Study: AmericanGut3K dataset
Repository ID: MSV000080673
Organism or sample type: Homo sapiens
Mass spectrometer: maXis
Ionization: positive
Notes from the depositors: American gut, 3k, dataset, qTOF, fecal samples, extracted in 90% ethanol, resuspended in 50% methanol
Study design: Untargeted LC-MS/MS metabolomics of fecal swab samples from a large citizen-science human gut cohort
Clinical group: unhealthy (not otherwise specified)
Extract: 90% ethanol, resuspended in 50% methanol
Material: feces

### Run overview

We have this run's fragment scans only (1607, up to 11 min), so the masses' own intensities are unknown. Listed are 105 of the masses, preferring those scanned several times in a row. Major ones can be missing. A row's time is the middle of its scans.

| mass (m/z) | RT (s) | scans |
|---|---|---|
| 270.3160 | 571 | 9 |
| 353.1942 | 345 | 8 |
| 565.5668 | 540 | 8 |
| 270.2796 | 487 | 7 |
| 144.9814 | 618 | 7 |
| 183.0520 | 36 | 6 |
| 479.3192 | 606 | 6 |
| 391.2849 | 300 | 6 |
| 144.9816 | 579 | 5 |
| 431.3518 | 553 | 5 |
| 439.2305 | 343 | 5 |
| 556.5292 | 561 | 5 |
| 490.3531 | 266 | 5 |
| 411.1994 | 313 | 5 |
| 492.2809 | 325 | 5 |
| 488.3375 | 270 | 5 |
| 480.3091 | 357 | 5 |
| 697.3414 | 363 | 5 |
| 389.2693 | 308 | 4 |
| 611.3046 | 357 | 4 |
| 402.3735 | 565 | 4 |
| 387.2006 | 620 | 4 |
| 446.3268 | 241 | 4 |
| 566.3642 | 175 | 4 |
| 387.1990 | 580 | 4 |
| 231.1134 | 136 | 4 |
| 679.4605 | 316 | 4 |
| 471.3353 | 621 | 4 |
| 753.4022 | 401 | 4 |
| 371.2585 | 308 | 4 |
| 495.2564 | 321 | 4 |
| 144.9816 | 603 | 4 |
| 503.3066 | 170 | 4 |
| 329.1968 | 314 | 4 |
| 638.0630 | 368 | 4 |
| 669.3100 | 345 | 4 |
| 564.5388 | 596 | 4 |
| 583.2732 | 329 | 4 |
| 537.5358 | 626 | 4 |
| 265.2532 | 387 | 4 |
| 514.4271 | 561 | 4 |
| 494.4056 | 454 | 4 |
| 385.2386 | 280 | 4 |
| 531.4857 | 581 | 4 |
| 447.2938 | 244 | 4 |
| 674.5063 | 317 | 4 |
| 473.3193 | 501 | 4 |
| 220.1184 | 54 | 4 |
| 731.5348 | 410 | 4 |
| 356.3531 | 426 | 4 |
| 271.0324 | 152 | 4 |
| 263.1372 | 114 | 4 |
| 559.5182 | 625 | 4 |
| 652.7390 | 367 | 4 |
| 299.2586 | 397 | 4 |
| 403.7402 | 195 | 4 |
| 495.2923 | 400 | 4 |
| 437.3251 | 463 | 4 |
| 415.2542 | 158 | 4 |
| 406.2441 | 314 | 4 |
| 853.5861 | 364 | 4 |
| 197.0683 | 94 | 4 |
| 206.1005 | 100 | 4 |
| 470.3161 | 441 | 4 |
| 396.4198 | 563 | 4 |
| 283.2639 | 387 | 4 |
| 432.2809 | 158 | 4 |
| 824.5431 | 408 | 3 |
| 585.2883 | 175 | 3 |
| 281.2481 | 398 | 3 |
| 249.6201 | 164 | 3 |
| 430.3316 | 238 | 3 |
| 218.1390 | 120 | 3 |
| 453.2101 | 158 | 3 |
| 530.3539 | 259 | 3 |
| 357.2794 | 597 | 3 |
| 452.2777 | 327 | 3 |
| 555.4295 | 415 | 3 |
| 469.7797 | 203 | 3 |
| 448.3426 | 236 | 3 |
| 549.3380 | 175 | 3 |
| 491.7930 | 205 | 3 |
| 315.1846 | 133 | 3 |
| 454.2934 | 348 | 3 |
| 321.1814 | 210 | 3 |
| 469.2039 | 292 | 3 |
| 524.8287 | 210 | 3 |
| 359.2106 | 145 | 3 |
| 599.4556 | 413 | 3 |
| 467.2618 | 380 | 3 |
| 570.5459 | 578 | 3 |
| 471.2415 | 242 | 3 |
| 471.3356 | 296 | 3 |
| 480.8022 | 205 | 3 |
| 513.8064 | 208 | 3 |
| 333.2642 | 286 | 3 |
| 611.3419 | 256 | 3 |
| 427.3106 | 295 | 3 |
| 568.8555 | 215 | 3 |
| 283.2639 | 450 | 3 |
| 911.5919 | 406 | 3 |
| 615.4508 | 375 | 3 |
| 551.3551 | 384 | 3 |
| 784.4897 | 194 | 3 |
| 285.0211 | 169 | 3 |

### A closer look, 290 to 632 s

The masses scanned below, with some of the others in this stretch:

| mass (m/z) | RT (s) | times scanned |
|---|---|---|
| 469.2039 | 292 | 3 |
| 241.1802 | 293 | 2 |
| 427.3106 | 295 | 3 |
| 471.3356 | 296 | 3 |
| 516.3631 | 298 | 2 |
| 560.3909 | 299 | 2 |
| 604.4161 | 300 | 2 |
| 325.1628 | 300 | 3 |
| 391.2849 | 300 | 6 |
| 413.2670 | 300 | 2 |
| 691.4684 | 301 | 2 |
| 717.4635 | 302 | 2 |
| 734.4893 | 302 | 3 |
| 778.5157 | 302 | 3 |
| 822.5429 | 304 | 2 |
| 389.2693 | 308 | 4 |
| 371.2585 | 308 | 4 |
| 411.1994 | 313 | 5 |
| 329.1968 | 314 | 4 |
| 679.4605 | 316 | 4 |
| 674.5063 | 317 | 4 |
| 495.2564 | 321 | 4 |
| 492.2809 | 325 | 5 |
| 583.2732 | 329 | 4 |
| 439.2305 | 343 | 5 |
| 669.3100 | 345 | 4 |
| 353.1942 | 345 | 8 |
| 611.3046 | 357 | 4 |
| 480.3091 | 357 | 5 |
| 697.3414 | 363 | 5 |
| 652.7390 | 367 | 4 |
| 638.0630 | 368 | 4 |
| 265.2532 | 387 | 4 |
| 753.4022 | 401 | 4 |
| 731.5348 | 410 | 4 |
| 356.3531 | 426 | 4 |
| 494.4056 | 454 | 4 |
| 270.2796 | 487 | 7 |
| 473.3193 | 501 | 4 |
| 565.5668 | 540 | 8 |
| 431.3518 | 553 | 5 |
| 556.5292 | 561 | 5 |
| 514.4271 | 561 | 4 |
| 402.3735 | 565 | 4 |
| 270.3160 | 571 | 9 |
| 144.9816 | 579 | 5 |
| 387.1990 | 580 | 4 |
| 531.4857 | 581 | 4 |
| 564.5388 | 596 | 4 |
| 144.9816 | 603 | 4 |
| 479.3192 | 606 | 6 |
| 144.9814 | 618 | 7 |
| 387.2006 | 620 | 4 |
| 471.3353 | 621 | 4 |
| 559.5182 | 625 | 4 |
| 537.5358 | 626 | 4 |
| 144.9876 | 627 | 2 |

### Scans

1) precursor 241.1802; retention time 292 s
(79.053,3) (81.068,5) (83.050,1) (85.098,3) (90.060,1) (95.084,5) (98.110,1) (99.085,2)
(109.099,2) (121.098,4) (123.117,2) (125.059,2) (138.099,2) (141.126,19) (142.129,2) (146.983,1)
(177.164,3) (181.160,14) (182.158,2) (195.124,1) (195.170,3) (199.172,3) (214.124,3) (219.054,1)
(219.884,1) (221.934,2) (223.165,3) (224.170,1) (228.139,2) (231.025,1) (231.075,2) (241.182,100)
Neutral losses: C2H4O2 to 181.160, CH2O2 + H2O to 177.164. By mass alone: 123.117 C9H15+, 79.053 C6H7+. Formula: undetermined. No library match.

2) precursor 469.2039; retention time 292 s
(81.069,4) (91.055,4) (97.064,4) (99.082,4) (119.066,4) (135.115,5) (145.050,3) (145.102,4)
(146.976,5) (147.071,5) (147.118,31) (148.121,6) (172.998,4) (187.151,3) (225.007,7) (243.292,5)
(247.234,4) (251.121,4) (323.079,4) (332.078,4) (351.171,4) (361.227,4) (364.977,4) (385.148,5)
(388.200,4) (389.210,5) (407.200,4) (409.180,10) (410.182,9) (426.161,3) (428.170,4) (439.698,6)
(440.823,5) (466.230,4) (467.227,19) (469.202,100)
Ion formula probably C21H34NaO10+.

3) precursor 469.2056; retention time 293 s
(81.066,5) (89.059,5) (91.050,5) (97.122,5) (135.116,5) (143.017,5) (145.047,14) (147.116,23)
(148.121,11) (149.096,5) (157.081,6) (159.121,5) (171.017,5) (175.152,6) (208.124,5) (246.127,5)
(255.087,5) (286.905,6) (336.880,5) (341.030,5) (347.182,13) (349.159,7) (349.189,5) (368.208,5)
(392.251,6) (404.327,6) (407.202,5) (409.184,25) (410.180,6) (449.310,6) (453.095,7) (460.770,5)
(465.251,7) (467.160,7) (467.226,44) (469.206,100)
Ion formula probably C21H34NaO10+. This scan alone may not settle the call.

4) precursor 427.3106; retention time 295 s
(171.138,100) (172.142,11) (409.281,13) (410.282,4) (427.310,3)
By mass alone: 171.138 C10H19O2+. Formula candidates: C22H43N4O2S+ 0.29. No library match.

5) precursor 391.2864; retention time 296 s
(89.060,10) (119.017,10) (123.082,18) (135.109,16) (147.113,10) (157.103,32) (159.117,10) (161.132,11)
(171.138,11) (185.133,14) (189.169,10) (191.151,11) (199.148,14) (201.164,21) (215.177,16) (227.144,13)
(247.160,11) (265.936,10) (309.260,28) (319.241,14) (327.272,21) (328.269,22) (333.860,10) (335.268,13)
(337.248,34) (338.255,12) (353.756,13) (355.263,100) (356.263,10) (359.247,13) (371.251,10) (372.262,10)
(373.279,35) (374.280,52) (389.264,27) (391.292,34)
Ion formula probably C24H39O4+. This scan alone may not settle the call.

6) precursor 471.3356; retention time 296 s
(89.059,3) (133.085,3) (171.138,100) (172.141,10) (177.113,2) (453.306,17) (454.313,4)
By mass alone: 171.138 C10H19O2+. Formula candidates: C27H43N4O3+ 0.13. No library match.

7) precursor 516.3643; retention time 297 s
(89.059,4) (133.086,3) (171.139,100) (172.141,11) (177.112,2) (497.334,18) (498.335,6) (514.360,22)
By mass alone: 171.139 C10H19O2+. Formula candidates: C26H50N3O7+ 0.13. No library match.

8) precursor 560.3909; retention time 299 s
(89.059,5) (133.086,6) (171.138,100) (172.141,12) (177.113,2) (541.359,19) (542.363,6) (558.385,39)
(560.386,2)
By mass alone: 171.138 C10H19O2+, 133.086 C6H13O3+. Formula: undetermined. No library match.

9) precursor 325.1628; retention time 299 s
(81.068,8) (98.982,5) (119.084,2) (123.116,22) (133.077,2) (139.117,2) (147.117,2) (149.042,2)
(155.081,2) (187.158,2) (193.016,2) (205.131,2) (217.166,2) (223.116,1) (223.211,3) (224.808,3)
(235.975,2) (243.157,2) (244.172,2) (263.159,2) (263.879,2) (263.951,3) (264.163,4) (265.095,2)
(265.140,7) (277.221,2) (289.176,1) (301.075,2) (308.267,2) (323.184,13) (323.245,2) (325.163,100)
Ion formula probably C15H26NaO6+.

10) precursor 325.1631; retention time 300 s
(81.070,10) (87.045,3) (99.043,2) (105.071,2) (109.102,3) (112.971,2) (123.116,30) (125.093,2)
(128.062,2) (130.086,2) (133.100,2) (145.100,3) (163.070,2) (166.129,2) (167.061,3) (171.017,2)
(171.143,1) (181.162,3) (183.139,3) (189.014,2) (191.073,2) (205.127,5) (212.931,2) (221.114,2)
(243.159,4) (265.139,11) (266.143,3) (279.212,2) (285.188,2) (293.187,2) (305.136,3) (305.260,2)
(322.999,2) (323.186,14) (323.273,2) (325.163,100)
Ion formula probably C15H26NaO6+. This scan alone may not settle the call.
Peak assignments: 81.070 = C6H9+; 123.116 = C9H15+; 125.093 = C6H14NaO+; 133.100 = C10H13+; 183.139 = C11H19O2+; 221.114 = C11H18NaO3+; 243.159 = C13H23O4+ loss of C2H3NaO2; 265.139 = C13H22NaO4+ loss of C2H4O2; 325.163 = C15H26NaO6+ precursor

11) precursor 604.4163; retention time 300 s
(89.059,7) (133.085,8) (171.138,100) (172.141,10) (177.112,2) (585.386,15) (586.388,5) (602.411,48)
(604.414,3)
By mass alone: 171.138 C10H19O2+, 89.059 C4H9O2+. Formula: undetermined. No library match.

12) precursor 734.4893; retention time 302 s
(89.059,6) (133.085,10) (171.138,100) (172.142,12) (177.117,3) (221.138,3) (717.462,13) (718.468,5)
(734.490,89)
[M+NH4]+ of C34H68O15, probably CCCCCCCC(=O)OCCOCCOCCOCCOCCOCCOCCOCCOCCOCCOCCOCCOCCO. Class: Fatty Acyls.
Peak assignments: 89.059 = C4H9O2+; 133.085 = C6H13O3+; 171.138 = C10H19O2+; 717.462 = C34H69O15+ loss of NH3; 734.490 = C34H72NO15+ precursor
Possible structures for C34H68O15 [M+NH4]+ (probability): 74% CCCCCCCC(=O)OCCOCCOCCOCCOCCOCCOCCOCCOCCOCCOCCOCCOCCO; 4% CCCCC(CC)C(=O)OCCOCCOCCOCCOCCOCCOCCOCCOCCOCCOCCOCCOCCO; 22% something else

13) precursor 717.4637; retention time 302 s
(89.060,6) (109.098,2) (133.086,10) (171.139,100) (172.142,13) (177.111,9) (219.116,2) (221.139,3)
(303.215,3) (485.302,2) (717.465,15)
Comes out with scan 12, and together they fit one molecule, C34H68O15, as [M+NH4]+ there and [M+H]+ here. So this ion is probably C34H69O15+.

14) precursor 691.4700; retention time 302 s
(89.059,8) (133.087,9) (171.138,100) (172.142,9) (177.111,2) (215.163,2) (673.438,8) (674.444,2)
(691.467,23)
By mass alone: 171.138 C10H19O2+, 89.059 C4H9O2+. Formula: undetermined. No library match.

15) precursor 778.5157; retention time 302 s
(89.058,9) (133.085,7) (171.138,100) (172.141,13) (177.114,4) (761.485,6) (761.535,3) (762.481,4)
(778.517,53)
[M+NH4]+ of C36H72O16, probably CCCCCCCC(=O)OCCOCCOCCOCCOCCOCCOCCOCCOCCOCCOCCOCCOCCOCCO. Class: Fatty Acyls.
Peak assignments: 133.085 = C6H13O3+; 171.138 = C10H19O2+; 761.485 = C36H73O16+ loss of NH3; 778.517 = C36H76NO16+ precursor
Possible structures for C36H72O16 [M+NH4]+ (probability): 71% CCCCCCCC(=O)OCCOCCOCCOCCOCCOCCOCCOCCOCCOCCOCCOCCOCCOCCO; 4% CCCCC(CC)C(=O)OCCOCCOCCOCCOCCOCCOCCOCCOCCOCCOCCOCCOCCOCCO; 25% something else

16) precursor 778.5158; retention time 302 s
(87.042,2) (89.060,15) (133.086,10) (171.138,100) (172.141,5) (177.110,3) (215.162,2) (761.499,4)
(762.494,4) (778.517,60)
[M+NH4]+ of C36H72O16, probably CCCCCCCC(=O)OCCOCCOCCOCCOCCOCCOCCOCCOCCOCCOCCOCCOCCOCCO. Class: Fatty Acyls.
Peak assignments: 89.060 = C4H9O2+; 133.086 = C6H13O3+; 171.138 = C10H19O2+; 778.517 = C36H76NO16+ precursor
Possible structures for C36H72O16 [M+NH4]+ (probability): 72% CCCCCCCC(=O)OCCOCCOCCOCCOCCOCCOCCOCCOCCOCCOCCOCCOCCOCCO; 4% CCCCC(CC)C(=O)OCCOCCOCCOCCOCCOCCOCCOCCOCCOCCOCCOCCOCCOCCO; 24% something else

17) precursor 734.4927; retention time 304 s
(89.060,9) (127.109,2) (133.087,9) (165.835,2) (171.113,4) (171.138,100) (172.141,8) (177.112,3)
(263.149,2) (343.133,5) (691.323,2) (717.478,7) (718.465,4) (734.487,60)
By mass alone: 171.138 C10H19O2+, 89.060 C4H9O2+. Formula: undetermined. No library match.

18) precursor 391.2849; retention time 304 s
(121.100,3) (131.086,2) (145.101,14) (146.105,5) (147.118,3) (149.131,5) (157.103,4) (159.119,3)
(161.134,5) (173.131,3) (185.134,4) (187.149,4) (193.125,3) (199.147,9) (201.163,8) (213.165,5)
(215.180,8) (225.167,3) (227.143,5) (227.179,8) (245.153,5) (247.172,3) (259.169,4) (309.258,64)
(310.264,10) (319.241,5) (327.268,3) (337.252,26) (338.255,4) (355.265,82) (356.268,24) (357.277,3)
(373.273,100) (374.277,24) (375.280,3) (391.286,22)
[M+H]+ of C24H38O4; best candidate, uncertain: 12-Ketolithocholic acid, CC(CCC(=O)O)C1CCC2C3CCC4CC(O)CCC4(C)C3CC(=O)C12C. Class: Steroids and steroid derivatives.
Peak assignments: 145.101 = C11H13+; 199.147 = C15H19+; 201.163 = C15H21+; 215.180 = C16H23+; 227.179 = C17H23+; 245.153 = C16H21O2+; 309.258 = C23H33+; 319.241 = C24H31+; 337.252 = C24H33O+ loss of 3 H2O; 373.273 = C24H37O3+ loss of H2O; 391.286 = C24H39O4+ precursor
Possible structures for C24H38O4 [M+H]+ (probability): 60% 12-Ketolithocholic acid, CC(CCC(=O)O)C1CCC2C3CCC4CC(O)CCC4(C)C3CC(=O)C12C; 7% CC(CCC(=O)O)C1CCC2C3CCC4CCCCC4(C)C3C(=O)C(O)C12C; 4% 3beta-Hydroxy-11-oxo-5beta-cholan-24-oic Acid, CC(CCC(=O)O)C1CCC2C3CCC4CC(O)CCC4(C)C3C(=O)CC12C; 4% 3a,7k-chenodeoxy-cholic-acid, CC(CCC(=O)O)C1CCC2C3C(=O)CC4CC(O)CCC4(C)C3CCC12C; 4% 7beta-Hydroxy-12-oxo-5beta-cholan-24-oic Acid, CC(CCC(=O)O)C1CCC2C3C(O)CC4CCCCC4(C)C3CC(=O)C12C; 21% something else

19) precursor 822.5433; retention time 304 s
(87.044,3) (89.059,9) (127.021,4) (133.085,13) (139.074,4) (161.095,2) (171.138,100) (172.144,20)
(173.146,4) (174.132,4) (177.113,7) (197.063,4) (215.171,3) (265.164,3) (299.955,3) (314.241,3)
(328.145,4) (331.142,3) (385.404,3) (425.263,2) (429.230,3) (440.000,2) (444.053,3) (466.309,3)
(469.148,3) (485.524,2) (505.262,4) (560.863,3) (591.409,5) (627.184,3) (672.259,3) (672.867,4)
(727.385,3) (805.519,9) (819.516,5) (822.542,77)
Ion formula probably C38H80NO17+. Another ion of the same compound would help confirm this.
Peak assignments: 89.059 = C4H9O2+; 133.085 = C6H13O3+; 171.138 = C10H19O2+; 805.519 = C38H77O17+ loss of NH3; 822.542 = C38H80NO17+ precursor

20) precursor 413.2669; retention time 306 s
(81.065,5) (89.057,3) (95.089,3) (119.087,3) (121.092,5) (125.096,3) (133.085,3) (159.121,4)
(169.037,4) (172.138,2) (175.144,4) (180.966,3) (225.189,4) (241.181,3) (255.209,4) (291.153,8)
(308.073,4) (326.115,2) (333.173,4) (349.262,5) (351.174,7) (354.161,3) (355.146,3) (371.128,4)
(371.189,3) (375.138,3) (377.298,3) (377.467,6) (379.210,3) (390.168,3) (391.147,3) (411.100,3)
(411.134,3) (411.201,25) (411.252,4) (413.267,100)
Comes out with scan 18, and together they fit one molecule, C24H38O4, as [M+H]+ there and [M+Na]+ here. That would make the ion C24H38NaO4+.

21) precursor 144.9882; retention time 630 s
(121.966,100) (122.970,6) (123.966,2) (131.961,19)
Reads as inorganic or metal-containing ion.

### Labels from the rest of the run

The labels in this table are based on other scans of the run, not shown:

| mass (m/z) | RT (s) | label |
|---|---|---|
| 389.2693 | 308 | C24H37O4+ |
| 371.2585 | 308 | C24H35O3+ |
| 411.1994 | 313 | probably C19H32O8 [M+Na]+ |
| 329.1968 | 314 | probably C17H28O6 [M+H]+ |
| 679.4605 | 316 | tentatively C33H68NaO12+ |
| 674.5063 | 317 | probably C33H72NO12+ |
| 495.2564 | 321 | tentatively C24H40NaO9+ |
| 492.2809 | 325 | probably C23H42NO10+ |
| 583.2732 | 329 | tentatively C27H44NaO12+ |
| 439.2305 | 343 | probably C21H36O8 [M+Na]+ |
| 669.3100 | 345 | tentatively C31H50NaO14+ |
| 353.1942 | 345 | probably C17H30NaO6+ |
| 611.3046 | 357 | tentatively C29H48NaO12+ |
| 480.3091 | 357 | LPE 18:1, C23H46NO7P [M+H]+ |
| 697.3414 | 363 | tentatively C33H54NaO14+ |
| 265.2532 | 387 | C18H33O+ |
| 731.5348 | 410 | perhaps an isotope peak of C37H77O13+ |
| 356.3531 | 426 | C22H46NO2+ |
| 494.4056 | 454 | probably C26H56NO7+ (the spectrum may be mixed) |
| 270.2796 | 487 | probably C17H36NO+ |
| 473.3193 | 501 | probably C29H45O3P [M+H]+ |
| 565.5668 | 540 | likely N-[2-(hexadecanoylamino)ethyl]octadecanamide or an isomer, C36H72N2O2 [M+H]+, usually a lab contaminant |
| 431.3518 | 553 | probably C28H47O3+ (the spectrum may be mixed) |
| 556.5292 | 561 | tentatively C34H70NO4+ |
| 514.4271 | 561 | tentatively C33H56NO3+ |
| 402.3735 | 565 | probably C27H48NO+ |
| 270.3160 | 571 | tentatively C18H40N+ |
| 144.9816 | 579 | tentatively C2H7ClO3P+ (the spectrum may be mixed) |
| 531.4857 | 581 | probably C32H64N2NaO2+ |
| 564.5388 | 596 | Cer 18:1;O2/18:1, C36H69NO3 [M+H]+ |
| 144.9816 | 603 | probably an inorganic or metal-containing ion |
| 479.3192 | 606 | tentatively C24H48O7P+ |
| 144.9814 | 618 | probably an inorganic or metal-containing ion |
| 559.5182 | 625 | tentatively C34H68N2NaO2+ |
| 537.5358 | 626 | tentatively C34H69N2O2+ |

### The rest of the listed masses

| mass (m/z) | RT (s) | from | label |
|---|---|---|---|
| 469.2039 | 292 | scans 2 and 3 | tentatively C21H34NaO10+ |
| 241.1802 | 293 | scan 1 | no label |
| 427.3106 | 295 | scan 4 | no label |
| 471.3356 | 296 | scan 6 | no label |
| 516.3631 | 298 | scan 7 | no label |
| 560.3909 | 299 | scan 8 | no label |
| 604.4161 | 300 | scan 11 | no label |
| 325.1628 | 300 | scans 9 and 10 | tentatively C15H26NaO6+ |
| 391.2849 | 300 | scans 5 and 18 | tentatively 12-Ketolithocholic acid, C24H38O4 [M+H]+ |
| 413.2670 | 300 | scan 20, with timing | probably [M+Na]+ of the molecule that gives 391.2849 (tentatively 12-Ketolithocholic acid) |
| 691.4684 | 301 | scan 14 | no label |
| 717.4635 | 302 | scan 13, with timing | probably [M+H]+ of the molecule that gives 734.4893 (C34H68O15), usually a lab contaminant |
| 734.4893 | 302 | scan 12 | likely CCCCCCCC(=O)OCCOCCOCCOCCOCCOCCOCCOCCOCCOCCOCCOCCOCCO, C34H68O15 [M+NH4]+, usually a lab contaminant |
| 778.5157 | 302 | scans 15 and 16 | likely CCCCCCCC(=O)OCCOCCOCCOCCOCCOCCOCCOCCOCCOCCOCCOCCOCCOCCO, C36H72O16 [M+NH4]+, usually a lab contaminant |
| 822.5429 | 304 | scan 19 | tentatively C38H80NO17+ |
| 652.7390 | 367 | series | likely a PEG-type polymer or detergent, in a series with steps of C2H4O |
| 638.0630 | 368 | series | likely a PEG-type polymer or detergent, in a series with steps of C2H4O |
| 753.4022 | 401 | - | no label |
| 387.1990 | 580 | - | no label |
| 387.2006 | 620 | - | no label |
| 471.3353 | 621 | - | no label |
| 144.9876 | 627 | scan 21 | probably an inorganic or metal-containing ion |

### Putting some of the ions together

- At 300 s, 2 masses probably come from one molecule, tentatively 12-Ketolithocholic acid (C24H38O4): 391.2849 [M+H]+ and 413.2670 [M+Na]+.
- At 302 s, 2 masses probably come from one molecule, likely CCCCCCCC(=O)OCCOCCOCCOCCOCCOCCOCCOCCOCCOCCOCCOCCOCCO (C34H68O15), usually a lab contaminant: 734.4893 [M+NH4]+ and 717.4635 [M+H]+.